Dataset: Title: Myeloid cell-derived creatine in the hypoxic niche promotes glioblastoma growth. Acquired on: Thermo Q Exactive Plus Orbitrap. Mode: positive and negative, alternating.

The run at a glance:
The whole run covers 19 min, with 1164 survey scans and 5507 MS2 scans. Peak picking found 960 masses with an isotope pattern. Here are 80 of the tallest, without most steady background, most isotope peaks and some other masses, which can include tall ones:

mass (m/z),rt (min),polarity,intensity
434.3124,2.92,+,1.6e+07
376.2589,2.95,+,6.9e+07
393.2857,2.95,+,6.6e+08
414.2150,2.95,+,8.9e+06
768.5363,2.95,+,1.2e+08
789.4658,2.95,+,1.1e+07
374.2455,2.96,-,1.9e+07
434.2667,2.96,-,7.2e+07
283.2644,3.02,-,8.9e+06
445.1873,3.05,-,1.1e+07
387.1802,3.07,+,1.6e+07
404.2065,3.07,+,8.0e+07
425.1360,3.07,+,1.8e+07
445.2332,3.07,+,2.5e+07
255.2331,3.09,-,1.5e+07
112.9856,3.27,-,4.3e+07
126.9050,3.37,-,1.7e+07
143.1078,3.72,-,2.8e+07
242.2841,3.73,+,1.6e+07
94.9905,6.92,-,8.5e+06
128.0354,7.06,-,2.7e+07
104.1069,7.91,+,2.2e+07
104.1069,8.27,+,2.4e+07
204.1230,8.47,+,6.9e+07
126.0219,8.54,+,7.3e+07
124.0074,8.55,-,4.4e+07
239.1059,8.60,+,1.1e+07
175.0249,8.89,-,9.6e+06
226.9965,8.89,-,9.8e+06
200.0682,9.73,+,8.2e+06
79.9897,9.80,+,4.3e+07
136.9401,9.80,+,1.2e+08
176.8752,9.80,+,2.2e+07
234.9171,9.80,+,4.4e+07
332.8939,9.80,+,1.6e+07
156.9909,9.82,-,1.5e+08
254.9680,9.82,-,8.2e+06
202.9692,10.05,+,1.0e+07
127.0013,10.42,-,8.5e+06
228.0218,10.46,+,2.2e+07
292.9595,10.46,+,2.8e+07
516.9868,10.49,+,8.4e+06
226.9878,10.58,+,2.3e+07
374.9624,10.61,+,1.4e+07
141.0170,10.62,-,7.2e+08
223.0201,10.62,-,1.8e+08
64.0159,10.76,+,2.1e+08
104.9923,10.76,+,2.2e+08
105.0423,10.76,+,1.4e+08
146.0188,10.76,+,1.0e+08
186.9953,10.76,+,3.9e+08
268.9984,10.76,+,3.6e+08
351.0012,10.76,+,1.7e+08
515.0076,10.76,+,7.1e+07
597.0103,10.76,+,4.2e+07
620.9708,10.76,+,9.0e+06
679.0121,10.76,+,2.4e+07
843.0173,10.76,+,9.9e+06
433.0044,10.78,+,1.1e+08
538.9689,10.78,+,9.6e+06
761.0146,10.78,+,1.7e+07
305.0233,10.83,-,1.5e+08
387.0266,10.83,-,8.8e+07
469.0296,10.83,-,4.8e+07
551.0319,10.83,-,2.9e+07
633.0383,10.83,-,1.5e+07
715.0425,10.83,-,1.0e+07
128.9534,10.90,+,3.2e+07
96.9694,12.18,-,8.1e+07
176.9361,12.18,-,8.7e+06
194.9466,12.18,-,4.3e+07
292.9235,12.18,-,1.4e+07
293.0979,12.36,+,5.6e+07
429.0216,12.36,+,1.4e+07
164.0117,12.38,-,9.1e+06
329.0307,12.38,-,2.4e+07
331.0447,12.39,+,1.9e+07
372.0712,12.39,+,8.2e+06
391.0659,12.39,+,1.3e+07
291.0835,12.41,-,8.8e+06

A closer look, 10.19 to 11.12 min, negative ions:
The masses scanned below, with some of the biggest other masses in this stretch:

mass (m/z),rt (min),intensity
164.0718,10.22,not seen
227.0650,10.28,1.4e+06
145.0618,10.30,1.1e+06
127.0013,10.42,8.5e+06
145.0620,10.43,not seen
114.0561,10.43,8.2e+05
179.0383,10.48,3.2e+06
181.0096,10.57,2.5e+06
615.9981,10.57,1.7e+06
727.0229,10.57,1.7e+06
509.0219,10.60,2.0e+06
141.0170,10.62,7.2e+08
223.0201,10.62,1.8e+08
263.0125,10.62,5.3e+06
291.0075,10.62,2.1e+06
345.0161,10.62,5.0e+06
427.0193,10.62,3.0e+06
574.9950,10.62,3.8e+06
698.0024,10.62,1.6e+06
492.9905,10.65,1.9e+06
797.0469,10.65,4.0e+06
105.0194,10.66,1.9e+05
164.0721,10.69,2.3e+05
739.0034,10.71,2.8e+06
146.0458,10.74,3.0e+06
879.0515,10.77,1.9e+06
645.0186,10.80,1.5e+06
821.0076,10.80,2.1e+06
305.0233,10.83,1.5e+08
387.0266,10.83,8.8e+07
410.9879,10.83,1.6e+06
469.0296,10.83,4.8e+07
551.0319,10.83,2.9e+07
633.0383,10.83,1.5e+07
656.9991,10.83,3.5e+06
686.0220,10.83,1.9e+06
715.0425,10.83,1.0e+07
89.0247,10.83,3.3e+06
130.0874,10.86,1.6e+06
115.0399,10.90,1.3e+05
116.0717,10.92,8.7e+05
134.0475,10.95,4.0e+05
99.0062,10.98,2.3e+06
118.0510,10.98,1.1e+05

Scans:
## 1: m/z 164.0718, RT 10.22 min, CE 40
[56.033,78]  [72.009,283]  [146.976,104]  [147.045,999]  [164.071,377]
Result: Ion C9H10NO2-, likely [M-H]- of C9H11NO2; structure open. (p = 0.82).
Peak formulas, by exact mass:
72.009 = C2H2NO2-
147.045 = C9H7O2-
164.071 = precursor
Candidates for C9H11NO2 [M-H]-, with the chance of each:
Phenylalanine, NC(Cc1ccccc1)C(=O)O 12%
something else 88%

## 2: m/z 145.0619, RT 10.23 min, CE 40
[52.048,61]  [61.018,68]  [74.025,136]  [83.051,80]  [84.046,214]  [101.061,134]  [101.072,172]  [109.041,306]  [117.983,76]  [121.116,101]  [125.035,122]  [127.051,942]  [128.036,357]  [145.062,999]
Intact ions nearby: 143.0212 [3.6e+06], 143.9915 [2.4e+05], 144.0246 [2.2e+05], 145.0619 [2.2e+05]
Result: Putatively Glutamine (C5H10N2O3, [M-H]-): O=C(O)C(N)CCC(N)=O Alternative with the same formula: Ala-gly (CC(N)C(=O)NCC(=O)O).
Peak formulas, by exact mass:
74.025 = C2H4NO2-
84.046 = C4H6NO-
101.072 = C4H9N2O-
109.041 = C5H5N2O-
127.051 = C5H7N2O2-
128.036 = C5H6NO3-
145.062 = precursor

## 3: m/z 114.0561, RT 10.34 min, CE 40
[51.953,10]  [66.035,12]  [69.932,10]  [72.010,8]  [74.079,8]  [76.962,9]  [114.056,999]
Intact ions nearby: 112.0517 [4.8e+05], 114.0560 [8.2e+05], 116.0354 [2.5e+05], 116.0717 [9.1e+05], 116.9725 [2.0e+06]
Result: Ion C5H8NO2-, likely [M-H]- of C5H9NO2; structure open.

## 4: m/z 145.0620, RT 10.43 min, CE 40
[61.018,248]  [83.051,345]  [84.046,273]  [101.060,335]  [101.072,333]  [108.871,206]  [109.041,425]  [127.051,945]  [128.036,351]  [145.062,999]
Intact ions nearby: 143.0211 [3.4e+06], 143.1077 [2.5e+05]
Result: [M-H]- of C5H10N2O3, probably Glutamine, NC(=O)CCC(N)C(=O)O. (p = 0.81). Class: Carboxylic acids and derivatives.
Peak formulas, by exact mass:
84.046 = C4H6NO-
101.072 = C4H9N2O-
109.041 = C5H5N2O-
127.051 = C5H7N2O2-
128.036 = C5H6NO3-
145.062 = precursor
Candidates for C5H10N2O3 [M-H]-, with the chance of each:
Glutamine, NC(=O)CCC(N)C(=O)O 81%
something else 19%

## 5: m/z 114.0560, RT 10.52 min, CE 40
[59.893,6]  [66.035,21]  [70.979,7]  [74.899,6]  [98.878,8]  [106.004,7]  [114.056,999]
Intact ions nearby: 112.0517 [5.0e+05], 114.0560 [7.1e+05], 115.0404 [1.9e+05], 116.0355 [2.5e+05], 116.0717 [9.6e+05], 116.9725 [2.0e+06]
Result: Ion C5H8NO2-, likely [M-H]- of C5H9NO2; structure open.

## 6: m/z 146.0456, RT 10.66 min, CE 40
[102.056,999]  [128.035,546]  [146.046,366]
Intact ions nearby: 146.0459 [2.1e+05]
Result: [M-H]- of C5H9NO4, probably glutamic acid, NC(CCC(=O)O)C(=O)O. (p = 0.87). Class: Carboxylic acids and derivatives.
Peak formulas, by exact mass:
102.056 = C4H8NO2-
128.035 = C5H6NO3-
146.046 = precursor
Candidates for C5H9NO4 [M-H]-, with the chance of each:
glutamic acid, NC(CCC(=O)O)C(=O)O 87%
something else 13%

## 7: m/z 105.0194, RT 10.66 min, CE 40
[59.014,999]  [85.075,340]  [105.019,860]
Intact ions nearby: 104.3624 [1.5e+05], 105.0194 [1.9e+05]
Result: Ion formula C3H5O4-; adduct and structure open. This scan alone may not settle the call. (p = 0.98).
Peak formulas, by exact mass:
59.014 = C2H3O2-
105.019 = precursor

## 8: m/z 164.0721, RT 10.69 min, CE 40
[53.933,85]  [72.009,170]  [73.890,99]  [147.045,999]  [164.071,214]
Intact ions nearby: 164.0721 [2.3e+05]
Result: Ion C9H10NO2-, likely [M-H]- of C9H11NO2; structure open. This scan alone may not settle the call. (p = 0.87).
Peak formulas, by exact mass:
72.009 = C2H2NO2-
147.045 = C9H7O2-
164.071 = precursor
Candidates for C9H11NO2 [M-H]-, with the chance of each:
Phenylalanine, NC(Cc1ccccc1)C(=O)O 11%
something else 89%

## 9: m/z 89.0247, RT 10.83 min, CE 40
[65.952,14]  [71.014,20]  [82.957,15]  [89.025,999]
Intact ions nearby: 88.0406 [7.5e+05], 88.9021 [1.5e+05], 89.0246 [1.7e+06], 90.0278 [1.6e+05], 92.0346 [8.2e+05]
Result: Best ion formula, uncertain: C3H5O3-.

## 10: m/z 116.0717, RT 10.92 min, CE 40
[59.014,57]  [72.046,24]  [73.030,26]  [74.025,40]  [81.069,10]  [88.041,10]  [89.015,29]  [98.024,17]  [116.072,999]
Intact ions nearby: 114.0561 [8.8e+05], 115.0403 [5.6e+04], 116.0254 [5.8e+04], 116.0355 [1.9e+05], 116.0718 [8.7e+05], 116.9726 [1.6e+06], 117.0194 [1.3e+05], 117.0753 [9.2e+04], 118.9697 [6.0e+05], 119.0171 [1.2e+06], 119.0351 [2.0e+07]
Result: Ion formula C5H10NO2-; adduct and structure open. (p = 1.00). Class: Carboxylic acids and derivatives.
Peak formulas, by exact mass:
59.014 = C2H3O2-
72.046 = C3H6NO-
73.030 = C3H5O2-
74.025 = C2H4NO2-
88.041 = C3H6NO2-
116.072 = precursor

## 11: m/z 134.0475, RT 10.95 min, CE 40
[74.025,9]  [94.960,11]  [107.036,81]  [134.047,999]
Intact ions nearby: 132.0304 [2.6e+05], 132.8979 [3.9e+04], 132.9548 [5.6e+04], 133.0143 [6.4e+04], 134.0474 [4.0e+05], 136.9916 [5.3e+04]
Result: Ion formula C5H4N5-; adduct and structure open. (p = 0.92).
Peak formulas, by exact mass:
107.036 = C4H3N4-
134.047 = precursor

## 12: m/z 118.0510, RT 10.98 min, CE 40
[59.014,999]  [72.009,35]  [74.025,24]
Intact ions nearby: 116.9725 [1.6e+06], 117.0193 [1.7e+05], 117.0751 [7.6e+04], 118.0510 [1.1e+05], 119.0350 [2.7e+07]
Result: Ion C4H8NO3-, likely [M-H]- of C4H9NO3; structure open. (p = 0.95).
Peak formulas, by exact mass:
59.014 = C2H3O2-
Candidates for C4H9NO3 [M-H]-, with the chance of each:
threonine, CC(O)C(N)C(=O)O 44%
N-hydroxy-N-(2-hydroxyethyl)acetamide, CC(=O)N(O)CCO 9%
.gamma.-Amino-.beta.-hydroxybutyric acid, NCC(O)CC(=O)O 8%
N-ethoxy-N-hydroxyacetamide, CCON(O)C(C)=O 8%
N-hydroxy-N-(1-hydroxyethyl)acetamide, CC(=O)N(O)C(C)O 5%
something else 26%

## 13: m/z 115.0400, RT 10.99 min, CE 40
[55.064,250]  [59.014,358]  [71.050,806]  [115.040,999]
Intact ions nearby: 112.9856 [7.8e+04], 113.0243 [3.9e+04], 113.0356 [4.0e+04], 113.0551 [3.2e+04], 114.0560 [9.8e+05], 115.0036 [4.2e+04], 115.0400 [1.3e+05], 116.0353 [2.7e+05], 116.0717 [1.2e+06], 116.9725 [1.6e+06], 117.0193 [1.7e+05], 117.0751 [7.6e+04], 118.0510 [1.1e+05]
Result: Ion C5H7O3-, likely [M-H]- of C5H8O3; structure open. (p = 0.97).
Peak formulas, by exact mass:
59.014 = C2H3O2-
71.050 = C4H7O-
115.040 = precursor
Candidates for C5H8O3 [M-H]-, with the chance of each:
5-oxopentanoate, O=CCCCC(=O)O 34%
3-Oxopentanoic acid, CCC(=O)CC(=O)O 9%
something else 57%

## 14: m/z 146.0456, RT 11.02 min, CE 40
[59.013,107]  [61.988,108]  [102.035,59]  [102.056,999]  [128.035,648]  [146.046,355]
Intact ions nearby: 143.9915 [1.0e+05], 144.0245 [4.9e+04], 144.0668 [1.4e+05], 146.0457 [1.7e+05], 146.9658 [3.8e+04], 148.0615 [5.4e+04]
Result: Ion formula C5H8NO4-; adduct and structure open. (p = 1.00).
Peak formulas, by exact mass:
59.013 = C2H3O2-
102.056 = C4H8NO2-
128.035 = C5H6NO3-
146.046 = precursor

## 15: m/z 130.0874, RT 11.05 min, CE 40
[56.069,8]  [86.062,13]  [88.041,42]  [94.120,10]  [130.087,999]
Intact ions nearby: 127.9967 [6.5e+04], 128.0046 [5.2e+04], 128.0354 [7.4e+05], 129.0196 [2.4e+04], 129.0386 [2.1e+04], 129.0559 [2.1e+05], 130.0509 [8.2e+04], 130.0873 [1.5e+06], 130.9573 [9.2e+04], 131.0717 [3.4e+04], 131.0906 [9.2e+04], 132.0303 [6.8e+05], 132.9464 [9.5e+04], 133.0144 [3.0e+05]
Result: Ion formula C6H12NO2-; adduct and structure open. (p = 0.98).
Peak formulas, by exact mass:
86.062 = C4H8NO-
88.041 = C3H6NO2-
130.087 = precursor

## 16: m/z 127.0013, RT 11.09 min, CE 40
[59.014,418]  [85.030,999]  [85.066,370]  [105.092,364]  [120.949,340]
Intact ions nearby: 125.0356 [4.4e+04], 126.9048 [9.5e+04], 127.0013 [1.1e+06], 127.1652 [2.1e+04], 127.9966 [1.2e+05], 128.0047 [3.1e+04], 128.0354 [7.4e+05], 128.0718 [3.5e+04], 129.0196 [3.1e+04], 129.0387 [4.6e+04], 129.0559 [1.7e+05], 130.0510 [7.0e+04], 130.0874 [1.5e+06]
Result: Ion formula C3H4NaO4-; adduct and structure open. Another ion of the same compound would help confirm this. Some main peaks are unassigned, so the spectrum may be mixed.

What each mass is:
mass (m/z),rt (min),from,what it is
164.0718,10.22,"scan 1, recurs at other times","probably C9H11NO2 [M-H]- (not in the survey scan, so doubtful) (perhaps background, or a peak's tail)"
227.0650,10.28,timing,probably [M-H+CH3COONa]- of the molecule that gives 145.0618 (putatively Glutamine or an isomer)
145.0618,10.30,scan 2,"putatively Glutamine or an isomer, C5H10N2O3 [M-H]-"
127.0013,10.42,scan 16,probably C3H4NaO4- (the spectrum may be mixed)
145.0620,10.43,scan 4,"likely Glutamine, C5H10N2O3 [M-H]- (not in the survey scan, so doubtful)"
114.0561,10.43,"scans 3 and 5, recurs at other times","probably C5H9NO2 [M-H]- (perhaps background, or a peak's tail)"
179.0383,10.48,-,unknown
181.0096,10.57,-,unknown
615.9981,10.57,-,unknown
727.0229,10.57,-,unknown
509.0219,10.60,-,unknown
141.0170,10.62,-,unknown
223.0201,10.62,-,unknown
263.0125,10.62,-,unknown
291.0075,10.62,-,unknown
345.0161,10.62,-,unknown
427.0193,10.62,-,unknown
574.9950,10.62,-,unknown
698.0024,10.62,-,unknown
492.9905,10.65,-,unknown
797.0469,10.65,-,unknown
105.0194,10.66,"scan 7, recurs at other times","probably C3H5O4- (perhaps background, or a peak's tail)"
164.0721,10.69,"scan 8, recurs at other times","probably C9H11NO2 [M-H]- (perhaps background, or a peak's tail)"
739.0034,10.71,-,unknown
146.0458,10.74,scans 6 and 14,"likely glutamic acid, C5H9NO4 [M-H]-"
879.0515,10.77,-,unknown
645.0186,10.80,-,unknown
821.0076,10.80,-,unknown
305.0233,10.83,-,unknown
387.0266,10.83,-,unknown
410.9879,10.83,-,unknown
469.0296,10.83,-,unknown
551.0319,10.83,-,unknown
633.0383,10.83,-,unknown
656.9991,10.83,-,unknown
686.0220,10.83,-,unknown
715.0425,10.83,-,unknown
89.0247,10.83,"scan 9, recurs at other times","tentatively C3H5O3- (perhaps background, or a peak's tail)"
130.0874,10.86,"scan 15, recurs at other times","C6H12NO2- (perhaps background, or a peak's tail)"
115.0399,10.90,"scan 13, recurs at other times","probably C5H8O3 [M-H]- (perhaps background, or a peak's tail)"
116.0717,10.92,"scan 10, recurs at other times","C5H10NO2- (perhaps background, or a peak's tail)"
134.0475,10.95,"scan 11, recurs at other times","C5H4N5- (perhaps background, or a peak's tail)"
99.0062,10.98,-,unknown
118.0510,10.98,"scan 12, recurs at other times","probably C4H9NO3 [M-H]- (perhaps background, or a peak's tail)"

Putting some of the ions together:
- At 10.30 min, 2 masses probably come from one molecule, putatively Glutamine or an isomer (C5H10N2O3): 145.0618 [M-H]- and 227.0650 [M-H+CH3COONa]-.